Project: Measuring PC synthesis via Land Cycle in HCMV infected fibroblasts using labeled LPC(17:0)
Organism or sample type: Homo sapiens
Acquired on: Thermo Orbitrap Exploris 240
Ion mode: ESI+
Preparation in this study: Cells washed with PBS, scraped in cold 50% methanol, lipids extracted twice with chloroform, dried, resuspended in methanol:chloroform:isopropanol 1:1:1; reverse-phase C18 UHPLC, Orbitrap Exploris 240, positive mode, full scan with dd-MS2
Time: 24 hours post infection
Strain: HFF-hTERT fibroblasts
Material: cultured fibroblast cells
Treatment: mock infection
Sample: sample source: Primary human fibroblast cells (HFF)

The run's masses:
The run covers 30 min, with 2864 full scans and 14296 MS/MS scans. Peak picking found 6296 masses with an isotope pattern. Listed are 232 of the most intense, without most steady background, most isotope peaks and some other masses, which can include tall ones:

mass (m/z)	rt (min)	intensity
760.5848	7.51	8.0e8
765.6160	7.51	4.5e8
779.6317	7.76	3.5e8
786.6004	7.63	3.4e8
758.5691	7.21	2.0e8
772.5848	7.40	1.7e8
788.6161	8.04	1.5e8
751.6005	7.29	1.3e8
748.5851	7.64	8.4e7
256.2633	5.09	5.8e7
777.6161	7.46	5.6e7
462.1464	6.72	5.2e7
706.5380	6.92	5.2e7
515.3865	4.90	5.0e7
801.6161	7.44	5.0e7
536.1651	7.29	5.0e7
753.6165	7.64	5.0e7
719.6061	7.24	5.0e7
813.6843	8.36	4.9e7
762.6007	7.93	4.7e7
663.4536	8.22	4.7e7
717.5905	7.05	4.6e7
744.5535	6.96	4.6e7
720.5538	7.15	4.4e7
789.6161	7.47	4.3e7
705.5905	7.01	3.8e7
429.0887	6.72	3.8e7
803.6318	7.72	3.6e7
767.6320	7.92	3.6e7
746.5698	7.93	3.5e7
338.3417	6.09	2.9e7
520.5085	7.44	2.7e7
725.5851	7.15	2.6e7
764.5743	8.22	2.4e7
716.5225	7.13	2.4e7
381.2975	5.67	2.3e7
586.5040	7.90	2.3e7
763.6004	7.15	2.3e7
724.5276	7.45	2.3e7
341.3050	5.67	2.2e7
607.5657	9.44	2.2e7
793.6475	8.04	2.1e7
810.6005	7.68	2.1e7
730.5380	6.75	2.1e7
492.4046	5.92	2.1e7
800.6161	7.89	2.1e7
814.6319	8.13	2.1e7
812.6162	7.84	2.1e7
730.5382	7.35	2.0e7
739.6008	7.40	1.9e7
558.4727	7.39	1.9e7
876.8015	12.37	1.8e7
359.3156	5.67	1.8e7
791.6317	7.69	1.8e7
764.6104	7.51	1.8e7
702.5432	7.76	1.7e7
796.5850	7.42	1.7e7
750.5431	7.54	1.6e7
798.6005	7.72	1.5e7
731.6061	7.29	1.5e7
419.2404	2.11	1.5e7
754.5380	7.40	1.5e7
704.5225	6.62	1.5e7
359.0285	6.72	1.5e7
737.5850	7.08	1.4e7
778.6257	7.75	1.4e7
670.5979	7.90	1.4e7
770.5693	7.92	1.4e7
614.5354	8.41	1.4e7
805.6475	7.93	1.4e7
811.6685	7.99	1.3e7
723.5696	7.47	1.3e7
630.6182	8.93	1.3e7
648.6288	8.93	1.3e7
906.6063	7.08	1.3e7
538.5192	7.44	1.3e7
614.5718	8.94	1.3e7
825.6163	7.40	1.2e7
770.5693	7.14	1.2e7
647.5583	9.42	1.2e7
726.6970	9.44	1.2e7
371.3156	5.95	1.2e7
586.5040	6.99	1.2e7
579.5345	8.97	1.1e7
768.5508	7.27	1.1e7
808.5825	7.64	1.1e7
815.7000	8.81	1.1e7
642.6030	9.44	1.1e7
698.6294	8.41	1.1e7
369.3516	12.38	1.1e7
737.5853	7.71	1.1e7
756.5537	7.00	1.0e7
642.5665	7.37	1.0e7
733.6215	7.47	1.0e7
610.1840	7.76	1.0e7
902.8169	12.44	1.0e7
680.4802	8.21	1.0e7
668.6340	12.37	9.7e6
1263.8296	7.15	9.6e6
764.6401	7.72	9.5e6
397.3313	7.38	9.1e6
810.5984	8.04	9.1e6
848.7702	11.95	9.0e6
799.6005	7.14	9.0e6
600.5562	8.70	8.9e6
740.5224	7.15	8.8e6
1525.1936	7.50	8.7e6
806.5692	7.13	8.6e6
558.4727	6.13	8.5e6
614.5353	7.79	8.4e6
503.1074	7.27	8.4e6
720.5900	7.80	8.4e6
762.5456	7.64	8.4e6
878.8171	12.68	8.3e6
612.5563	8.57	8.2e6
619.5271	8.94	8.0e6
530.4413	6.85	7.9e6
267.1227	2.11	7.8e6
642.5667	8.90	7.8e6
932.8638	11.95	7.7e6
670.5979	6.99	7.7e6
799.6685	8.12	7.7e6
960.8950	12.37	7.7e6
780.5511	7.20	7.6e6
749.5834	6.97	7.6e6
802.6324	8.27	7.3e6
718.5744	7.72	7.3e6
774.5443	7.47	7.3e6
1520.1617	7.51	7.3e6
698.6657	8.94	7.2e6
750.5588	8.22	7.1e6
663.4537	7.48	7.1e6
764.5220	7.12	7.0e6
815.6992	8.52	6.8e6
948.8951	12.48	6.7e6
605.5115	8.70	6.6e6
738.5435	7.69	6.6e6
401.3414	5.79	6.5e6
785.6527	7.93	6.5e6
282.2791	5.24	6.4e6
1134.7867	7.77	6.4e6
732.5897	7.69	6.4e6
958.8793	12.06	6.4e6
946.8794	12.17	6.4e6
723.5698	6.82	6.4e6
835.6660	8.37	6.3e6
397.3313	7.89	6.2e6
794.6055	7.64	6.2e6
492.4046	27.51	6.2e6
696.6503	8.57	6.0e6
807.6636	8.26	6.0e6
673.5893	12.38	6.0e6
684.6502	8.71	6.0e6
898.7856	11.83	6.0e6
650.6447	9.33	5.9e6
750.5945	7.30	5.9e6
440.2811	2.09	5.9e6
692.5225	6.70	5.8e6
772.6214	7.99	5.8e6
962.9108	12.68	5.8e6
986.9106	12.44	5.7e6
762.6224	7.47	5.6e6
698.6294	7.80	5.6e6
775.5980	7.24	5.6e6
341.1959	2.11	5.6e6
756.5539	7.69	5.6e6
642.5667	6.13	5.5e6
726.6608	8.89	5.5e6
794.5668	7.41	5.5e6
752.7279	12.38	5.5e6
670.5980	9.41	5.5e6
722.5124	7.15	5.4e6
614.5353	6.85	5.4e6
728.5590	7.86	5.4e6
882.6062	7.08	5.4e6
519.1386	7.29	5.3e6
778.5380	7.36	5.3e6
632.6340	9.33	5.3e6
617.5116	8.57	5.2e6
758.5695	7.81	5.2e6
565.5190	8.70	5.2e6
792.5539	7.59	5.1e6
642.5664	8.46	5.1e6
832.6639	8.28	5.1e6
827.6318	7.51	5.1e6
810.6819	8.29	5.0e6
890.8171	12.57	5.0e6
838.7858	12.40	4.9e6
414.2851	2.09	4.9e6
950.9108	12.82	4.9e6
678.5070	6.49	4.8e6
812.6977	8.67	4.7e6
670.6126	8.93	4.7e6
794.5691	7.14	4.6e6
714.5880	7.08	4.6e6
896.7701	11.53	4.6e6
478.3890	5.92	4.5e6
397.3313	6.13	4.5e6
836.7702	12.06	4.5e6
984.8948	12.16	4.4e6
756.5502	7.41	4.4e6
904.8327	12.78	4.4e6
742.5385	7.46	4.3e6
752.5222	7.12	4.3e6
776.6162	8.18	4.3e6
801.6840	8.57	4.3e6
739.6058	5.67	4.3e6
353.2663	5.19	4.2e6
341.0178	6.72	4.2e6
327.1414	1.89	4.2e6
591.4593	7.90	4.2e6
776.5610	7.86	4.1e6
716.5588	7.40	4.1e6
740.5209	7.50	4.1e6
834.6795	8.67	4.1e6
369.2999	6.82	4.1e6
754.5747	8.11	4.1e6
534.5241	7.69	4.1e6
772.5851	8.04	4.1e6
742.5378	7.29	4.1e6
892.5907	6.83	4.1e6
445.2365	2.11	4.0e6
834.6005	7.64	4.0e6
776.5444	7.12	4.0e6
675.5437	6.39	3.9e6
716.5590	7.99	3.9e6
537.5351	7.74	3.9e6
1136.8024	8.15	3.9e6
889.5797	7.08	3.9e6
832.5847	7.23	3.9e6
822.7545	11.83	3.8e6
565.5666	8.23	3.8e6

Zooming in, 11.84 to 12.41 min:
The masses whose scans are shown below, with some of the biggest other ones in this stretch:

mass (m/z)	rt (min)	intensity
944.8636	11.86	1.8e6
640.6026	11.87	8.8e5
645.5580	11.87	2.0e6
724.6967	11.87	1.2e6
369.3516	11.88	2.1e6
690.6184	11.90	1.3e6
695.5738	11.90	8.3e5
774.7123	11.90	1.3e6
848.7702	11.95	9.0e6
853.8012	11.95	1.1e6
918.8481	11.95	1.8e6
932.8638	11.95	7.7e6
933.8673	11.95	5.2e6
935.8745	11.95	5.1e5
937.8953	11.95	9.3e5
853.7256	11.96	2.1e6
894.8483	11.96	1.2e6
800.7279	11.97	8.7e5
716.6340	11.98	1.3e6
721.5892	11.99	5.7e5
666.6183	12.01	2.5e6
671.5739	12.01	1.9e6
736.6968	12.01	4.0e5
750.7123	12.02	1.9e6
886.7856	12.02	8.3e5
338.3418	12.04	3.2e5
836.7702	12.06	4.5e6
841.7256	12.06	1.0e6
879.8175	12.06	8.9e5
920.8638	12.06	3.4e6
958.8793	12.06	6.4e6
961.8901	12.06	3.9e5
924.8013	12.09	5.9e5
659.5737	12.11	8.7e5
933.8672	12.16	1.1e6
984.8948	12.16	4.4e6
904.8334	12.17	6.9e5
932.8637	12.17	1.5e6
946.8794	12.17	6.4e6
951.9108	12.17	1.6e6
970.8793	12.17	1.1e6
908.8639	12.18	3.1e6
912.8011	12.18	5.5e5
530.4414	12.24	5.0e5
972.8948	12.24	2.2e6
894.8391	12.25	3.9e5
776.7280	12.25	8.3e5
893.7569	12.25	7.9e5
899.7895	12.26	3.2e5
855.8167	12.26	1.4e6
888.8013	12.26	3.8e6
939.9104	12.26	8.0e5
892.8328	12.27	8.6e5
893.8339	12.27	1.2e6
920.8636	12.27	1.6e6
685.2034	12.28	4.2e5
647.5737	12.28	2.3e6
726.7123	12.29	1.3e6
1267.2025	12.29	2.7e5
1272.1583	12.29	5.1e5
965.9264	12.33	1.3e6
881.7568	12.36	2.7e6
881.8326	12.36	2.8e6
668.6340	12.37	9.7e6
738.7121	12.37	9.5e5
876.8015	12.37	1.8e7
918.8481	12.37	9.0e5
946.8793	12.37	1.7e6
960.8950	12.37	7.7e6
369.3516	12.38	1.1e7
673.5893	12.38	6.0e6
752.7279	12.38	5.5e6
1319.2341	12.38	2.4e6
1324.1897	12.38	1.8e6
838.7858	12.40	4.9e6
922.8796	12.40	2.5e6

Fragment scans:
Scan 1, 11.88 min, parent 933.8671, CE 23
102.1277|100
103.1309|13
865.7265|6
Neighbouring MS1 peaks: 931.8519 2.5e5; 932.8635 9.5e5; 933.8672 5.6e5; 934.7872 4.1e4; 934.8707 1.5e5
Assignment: The ion is C59H114NO6+. The selected precursor is its M+1 isotope peak. (p = 0.92)

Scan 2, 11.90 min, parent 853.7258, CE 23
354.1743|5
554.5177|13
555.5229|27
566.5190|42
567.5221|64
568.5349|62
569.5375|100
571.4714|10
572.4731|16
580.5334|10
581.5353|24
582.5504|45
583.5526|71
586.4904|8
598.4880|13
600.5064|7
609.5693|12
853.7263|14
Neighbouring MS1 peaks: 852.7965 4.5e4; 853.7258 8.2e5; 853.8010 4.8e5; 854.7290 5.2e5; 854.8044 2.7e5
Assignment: The ion is C53H98NaO6+. Another ion of the same compound would help confirm this. Some main peaks are unassigned, so the spectrum may be mixed.

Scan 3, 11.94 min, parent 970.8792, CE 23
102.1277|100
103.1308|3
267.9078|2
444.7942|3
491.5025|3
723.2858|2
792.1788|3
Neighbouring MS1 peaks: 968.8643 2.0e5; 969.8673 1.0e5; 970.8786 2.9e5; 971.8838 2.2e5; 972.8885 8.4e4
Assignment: Ion formula probably C62H116NO6+. (p = 0.74)

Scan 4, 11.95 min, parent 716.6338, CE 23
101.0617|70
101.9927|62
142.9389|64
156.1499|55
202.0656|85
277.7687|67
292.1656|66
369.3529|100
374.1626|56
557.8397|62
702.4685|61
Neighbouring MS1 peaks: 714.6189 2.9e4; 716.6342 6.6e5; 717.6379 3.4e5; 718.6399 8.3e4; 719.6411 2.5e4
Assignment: Ion formula probably C49H82NO2+. Some main peaks are unassigned, so the spectrum may be mixed.

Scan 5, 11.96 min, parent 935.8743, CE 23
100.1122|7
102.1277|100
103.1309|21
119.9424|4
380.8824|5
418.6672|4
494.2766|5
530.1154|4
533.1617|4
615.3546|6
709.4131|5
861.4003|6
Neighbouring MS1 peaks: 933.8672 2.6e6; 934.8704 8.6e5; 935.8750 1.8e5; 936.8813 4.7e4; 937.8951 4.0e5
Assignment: The ion is C58H115N2O6+. Another ion of the same compound would help confirm this. (p = 0.95)

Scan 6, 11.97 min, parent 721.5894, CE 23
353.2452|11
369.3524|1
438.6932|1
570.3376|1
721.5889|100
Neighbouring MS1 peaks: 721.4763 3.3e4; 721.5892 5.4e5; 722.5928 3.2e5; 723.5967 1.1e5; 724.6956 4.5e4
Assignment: Tentatively the lipid CE 22:5 (C49H78O2, [M+Na]+). A better scan would help confirm this. (p = 0.62)

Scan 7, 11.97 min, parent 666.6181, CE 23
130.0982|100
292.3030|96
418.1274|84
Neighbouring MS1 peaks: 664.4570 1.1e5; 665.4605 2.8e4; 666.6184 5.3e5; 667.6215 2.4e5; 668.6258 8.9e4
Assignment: The ion is C45H80NO2+. Another ion of the same compound would help confirm this.

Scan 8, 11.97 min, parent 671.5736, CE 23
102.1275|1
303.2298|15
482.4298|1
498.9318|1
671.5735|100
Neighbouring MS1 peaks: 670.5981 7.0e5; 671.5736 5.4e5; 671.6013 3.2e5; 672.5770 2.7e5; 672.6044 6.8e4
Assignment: Probably CE 18:2, C45H76O2, as [M+Na]+. (p = 0.74)

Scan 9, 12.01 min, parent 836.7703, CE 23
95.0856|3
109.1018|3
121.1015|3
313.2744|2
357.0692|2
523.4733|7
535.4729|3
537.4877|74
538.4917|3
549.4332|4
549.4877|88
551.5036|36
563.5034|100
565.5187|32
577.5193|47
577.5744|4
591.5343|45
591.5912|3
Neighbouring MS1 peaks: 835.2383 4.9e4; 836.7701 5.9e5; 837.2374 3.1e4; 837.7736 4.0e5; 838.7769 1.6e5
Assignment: [M+NH4]+ of TG 49:1, C52H98O6 (rule-based lipid annotation).

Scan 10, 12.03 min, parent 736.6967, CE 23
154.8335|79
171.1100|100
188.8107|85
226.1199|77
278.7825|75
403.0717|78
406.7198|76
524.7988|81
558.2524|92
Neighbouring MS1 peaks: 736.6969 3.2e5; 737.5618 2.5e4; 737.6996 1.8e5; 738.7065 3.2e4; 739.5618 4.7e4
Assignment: Ion formula probably C50H90NO2+. A better scan would help confirm this. Some main peaks are unassigned, so the spectrum may be mixed.

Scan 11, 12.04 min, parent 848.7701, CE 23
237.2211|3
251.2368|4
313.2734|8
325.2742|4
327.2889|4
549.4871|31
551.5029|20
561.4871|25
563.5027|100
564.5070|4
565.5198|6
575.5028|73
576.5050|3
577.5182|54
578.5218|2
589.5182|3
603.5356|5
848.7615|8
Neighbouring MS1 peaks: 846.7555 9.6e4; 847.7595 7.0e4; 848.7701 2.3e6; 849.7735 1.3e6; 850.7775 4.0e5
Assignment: triacylglycerol; TG 50:2; C53H98O6; [M+NH4]+.

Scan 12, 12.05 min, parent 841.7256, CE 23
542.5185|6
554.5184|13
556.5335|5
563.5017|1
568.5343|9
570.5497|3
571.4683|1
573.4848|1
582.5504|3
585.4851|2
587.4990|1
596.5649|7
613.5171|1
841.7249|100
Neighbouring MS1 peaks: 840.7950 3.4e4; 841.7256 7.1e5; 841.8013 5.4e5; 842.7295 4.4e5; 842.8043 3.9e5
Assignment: Appears at about the same time as scan 9, and the two masses fit one molecule, C52H98O6, as [M+NH4]+ there and [M+Na]+ here. So this ion is probably C52H98NaO6+.

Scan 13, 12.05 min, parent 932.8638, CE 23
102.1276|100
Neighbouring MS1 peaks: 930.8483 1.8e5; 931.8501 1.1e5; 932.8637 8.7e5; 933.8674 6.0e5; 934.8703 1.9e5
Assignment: The ion is C59H114NO6+. (p = 0.91) Likely class: Glycerolipids.

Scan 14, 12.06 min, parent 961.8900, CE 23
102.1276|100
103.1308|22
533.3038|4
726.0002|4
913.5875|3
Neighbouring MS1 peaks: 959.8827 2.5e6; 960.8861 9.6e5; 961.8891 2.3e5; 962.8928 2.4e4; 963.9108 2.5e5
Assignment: The ion is C60H117N2O6+. Another ion of the same compound would help confirm this. (p = 0.91)

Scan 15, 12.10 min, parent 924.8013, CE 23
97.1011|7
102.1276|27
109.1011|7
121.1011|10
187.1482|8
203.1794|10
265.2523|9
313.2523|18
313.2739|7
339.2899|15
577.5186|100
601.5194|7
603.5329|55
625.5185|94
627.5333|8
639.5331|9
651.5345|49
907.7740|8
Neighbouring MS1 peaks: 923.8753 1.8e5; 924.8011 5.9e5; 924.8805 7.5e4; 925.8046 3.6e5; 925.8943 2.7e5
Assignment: The ion is C59H106NO6+. (p = 0.98) Likely class: Glycerolipids. A better scan would help confirm this.

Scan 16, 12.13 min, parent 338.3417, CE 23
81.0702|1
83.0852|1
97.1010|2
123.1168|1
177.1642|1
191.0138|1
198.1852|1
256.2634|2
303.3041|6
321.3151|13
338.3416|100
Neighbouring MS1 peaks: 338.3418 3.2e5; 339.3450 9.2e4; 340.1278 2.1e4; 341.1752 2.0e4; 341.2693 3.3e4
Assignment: Losses from the precursor: NH3 to 321.3151, H2O + NH3 to 303.3041. Tentatively the lipid FA 22:1 amide (C22H43NO, [M+H]+). (p = 0.68)

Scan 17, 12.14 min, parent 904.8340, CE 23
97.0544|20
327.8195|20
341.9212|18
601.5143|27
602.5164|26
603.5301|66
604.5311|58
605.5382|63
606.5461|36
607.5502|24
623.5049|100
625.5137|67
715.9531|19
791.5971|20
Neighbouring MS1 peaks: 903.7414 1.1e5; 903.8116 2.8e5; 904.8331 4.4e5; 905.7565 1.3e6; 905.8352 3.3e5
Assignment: Assigned ions: 606.5461 C38H72NO4+, 604.5311 C38H70NO4+. Ion formula probably C57H110NO6+.

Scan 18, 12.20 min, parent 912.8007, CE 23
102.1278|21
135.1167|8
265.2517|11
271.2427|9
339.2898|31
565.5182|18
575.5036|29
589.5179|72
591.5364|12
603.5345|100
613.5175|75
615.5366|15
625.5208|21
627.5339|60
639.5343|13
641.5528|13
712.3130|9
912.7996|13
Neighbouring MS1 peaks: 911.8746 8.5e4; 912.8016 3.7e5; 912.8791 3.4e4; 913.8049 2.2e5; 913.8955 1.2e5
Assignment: The ion is C58H106NO6+. (p = 0.97) Likely class: Glycerolipids.

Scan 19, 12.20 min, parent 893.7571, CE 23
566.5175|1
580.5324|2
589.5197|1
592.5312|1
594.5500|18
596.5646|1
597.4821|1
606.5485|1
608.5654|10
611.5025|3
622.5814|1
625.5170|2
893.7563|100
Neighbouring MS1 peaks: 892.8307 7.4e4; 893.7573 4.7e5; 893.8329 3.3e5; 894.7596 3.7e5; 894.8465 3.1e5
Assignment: The ion is C56H102NaO6+. A better scan would help confirm this.

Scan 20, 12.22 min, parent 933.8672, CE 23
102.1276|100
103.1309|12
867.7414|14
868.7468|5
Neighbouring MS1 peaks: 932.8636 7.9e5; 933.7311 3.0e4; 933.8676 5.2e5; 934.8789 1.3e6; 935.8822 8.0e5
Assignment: Ion formula probably C59H114NO6+. The selected precursor is its M+1 isotope peak. (p = 0.84)

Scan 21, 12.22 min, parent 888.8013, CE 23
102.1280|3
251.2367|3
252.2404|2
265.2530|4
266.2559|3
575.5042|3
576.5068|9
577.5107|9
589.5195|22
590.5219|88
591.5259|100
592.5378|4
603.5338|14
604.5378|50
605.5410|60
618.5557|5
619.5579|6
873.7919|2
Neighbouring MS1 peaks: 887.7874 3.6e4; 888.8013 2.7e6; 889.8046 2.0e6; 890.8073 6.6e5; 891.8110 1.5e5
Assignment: Assigned product ions: 603.5338 C39H71O4+, 589.5195 C38H69O4+, 265.2530 C18H33O+. Lipid: TG 53:3 (C56H102O6, [M+NH4]+).

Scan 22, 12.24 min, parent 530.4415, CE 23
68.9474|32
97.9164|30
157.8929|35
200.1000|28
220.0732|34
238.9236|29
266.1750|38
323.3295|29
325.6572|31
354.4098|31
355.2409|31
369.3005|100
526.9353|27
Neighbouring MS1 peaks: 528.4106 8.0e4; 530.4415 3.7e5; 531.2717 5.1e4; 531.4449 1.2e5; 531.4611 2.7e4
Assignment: Losses from the precursor: C6H8O6 to 354.4098. Ion formula probably C30H60NO6+. Some main peaks are unassigned, so the spectrum may be mixed.

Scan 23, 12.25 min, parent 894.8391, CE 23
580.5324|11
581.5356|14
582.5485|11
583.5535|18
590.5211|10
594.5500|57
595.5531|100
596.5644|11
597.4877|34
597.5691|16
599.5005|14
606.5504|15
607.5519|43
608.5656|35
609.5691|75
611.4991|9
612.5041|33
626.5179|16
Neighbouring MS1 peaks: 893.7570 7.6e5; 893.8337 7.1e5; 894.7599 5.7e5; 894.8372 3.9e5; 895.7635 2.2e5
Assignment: Ion formula probably C56H110NO6+. The selected precursor is its M+2 isotope peak. (p = 0.76) The spectrum may be mixed.

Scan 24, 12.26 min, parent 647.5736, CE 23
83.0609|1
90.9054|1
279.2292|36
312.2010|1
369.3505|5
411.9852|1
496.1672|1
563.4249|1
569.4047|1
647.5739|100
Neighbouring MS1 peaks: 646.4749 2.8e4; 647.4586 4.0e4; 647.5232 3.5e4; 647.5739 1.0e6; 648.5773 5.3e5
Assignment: [M+Na]+ of C43H76O2; a weak lead is Cholesteryl palmitate, CCCCCCCCCCCCCCCC(=O)OC1CCC2(C)C(=CCC3C2CCC2(C)C(C(C)CCCC(C)C)CCC32)C1 or something close to it. (p = 0.52)

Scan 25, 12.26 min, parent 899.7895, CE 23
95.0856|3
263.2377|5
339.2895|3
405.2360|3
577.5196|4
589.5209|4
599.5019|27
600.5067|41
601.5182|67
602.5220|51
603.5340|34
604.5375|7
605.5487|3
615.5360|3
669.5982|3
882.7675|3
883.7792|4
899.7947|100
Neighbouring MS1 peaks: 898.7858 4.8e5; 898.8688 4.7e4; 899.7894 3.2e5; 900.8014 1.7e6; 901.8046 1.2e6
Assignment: Ion formula probably C57H104NO6+.

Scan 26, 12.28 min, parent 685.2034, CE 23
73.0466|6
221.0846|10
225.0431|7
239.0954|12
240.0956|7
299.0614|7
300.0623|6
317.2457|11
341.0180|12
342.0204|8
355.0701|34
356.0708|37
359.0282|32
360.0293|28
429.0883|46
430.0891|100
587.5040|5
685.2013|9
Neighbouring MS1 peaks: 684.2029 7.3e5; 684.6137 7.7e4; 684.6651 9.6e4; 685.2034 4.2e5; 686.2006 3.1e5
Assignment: Reads as siloxane background ion. (p = 0.95)

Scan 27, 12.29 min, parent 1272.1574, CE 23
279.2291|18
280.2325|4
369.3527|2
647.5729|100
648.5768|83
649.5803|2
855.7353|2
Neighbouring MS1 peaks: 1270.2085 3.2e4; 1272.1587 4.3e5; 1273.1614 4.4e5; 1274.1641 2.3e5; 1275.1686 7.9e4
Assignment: Appears at about the same time as scan 24, and together they fit one molecule, C43H76O2, as [M+Na]+ there and [2M+Na]+ here. So this ion is probably C86H152NaO4+.

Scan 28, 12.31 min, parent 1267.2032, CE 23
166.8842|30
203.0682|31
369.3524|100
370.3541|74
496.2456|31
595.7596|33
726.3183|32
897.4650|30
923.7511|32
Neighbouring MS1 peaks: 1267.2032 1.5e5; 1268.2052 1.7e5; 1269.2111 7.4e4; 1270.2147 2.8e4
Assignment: Ion formula probably C86H156NO4+. Another ion of the same compound would help confirm this. Some main peaks are unassigned, so the spectrum may be mixed.

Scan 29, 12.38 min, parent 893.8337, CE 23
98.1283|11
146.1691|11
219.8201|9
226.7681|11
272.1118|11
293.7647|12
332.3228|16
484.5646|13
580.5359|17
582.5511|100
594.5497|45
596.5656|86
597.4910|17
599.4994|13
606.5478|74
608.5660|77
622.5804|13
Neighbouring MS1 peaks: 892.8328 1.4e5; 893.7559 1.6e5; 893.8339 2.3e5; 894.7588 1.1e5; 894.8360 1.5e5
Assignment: Ion formula probably C56H110NO6+. The selected precursor is its M+1 isotope peak.

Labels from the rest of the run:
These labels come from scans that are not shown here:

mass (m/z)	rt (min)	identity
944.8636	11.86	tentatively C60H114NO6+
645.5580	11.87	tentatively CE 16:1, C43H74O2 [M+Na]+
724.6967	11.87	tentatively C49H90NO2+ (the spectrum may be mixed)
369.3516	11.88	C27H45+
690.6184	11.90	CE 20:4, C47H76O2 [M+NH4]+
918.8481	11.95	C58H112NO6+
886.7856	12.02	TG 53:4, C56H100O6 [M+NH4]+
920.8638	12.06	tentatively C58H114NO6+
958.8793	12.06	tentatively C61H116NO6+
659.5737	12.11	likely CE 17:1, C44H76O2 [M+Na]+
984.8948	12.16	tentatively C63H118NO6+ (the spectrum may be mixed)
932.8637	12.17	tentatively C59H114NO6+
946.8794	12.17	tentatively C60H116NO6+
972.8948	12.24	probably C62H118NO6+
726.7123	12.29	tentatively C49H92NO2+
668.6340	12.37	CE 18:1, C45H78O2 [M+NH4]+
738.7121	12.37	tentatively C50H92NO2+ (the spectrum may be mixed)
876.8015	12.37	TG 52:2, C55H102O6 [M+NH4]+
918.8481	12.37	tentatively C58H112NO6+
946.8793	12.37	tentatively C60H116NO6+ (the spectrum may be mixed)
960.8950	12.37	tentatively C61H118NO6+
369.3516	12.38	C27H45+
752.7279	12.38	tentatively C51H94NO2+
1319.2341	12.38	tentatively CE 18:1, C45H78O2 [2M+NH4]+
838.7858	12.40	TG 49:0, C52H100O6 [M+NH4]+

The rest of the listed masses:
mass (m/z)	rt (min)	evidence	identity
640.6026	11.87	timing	probably [M+NH4]+ of the molecule that gives 645.5580 (tentatively CE 16:1)
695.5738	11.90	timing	probably [M+Na]+ of the molecule that gives 690.6184 (CE 20:4)
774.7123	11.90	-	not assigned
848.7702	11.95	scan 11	TG 50:2, C53H98O6 [M+NH4]+
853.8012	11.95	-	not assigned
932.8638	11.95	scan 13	C59H114NO6+
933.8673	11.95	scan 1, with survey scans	probably an isotope peak of 932.8638
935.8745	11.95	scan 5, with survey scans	probably an isotope peak of 932.8638, and not the ion that its scan alone suggests
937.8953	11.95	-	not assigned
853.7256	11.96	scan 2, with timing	probably [M+Na]+ of the molecule that gives 848.7702 (TG 50:2)
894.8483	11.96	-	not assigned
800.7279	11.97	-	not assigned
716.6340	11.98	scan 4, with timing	probably [M+NH4]+ of the molecule that gives 721.5892 (tentatively CE 22:5)
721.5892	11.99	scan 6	tentatively CE 22:5, C49H78O2 [M+Na]+
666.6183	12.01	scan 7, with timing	probably [M+NH4]+ of the molecule that gives 671.5739 (likely CE 18:2)
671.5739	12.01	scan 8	likely CE 18:2, C45H76O2 [M+Na]+
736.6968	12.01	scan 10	tentatively C50H90NO2+ (the spectrum may be mixed)
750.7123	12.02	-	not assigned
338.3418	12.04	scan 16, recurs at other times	tentatively FA 22:1 amide, C22H43NO [M+H]+, usually a lab contaminant (perhaps background, or a peak's tail)
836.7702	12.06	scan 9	TG 49:1, C52H98O6 [M+NH4]+
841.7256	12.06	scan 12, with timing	probably [M+Na]+ of the molecule that gives 836.7702 (TG 49:1)
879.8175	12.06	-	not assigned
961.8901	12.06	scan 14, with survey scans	probably an isotope peak of 958.8793, and not the ion that its scan alone suggests
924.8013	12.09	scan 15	probably C59H106NO6+
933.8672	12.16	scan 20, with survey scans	probably an isotope peak of 932.8637
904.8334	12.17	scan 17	tentatively C57H110NO6+
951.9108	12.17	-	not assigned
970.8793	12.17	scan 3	tentatively C62H116NO6+
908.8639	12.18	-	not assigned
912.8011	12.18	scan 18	C58H106NO6+
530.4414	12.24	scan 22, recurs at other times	tentatively C30H60NO6+ (the spectrum may be mixed) (perhaps background, or a peak's tail)
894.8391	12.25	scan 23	perhaps an isotope peak of C56H110NO6+
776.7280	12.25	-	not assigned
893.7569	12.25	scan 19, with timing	probably [M+Na]+ of the molecule that gives 888.8013 (TG 53:3)
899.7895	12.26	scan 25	perhaps an isotope peak of C57H104NO6+
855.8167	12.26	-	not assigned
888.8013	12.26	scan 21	TG 53:3, C56H102O6 [M+NH4]+
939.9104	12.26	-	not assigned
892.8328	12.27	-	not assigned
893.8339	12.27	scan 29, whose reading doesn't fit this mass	not assigned
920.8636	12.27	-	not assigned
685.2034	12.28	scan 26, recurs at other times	probably a siloxane background ion (perhaps background, or a peak's tail)
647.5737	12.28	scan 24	tentatively Cholesteryl palmitate or an isomer, C43H76O2 [M+Na]+
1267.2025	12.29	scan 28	tentatively C86H156NO4+ (the spectrum may be mixed)
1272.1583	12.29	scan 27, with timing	probably [2M+Na]+ of the molecule that gives 647.5737 (tentatively Cholesteryl palmitate or an isomer)
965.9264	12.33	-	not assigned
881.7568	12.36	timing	probably [M+Na]+ of the molecule that gives 876.8015 (TG 52:2)
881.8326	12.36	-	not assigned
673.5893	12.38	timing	probably [M+Na]+ of the molecule that gives 668.6340 (CE 18:1)
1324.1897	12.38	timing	probably [2M+Na]+ of the molecule that gives 668.6340 (CE 18:1)
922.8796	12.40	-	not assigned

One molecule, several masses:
- At 11.87 min, 2 masses probably come from one molecule, tentatively CE 16:1 (C43H74O2): 645.5580 [M+Na]+ and 640.6026 [M+NH4]+.
- At 11.90 min, 2 masses probably come from one molecule, CE 20:4 (C47H76O2): 690.6184 [M+NH4]+ and 695.5738 [M+Na]+.
- At 11.95 min, 2 masses probably come from one molecule, TG 50:2 (C53H98O6): 848.7702 [M+NH4]+ and 853.7256 [M+Na]+.
- At 11.99 min, 2 masses probably come from one molecule, tentatively CE 22:5 (C49H78O2): 721.5892 [M+Na]+ and 716.6340 [M+NH4]+.
- At 12.01 min, 2 masses probably come from one molecule, likely CE 18:2 (C45H76O2): 671.5739 [M+Na]+ and 666.6183 [M+NH4]+.
- At 12.06 min, 2 masses probably come from one molecule, TG 49:1 (C52H98O6): 836.7702 [M+NH4]+ and 841.7256 [M+Na]+.
- At 12.26 min, 2 masses probably come from one molecule, TG 53:3 (C56H102O6): 888.8013 [M+NH4]+ and 893.7569 [M+Na]+.
- At 12.28 min, 2 masses probably come from one molecule, tentatively Cholesteryl palmitate or an isomer (C43H76O2): 647.5737 [M+Na]+ and 1272.1583 [2M+Na]+.
- At 12.37 min, 2 masses probably come from one molecule, TG 52:2 (C55H102O6): 876.8015 [M+NH4]+ and 881.7568 [M+Na]+.
- At 12.37 min, 3 masses probably come from one molecule, CE 18:1 (C45H78O2): 668.6340 [M+NH4]+, 673.5893 [M+Na]+ and 1324.1897 [2M+Na]+.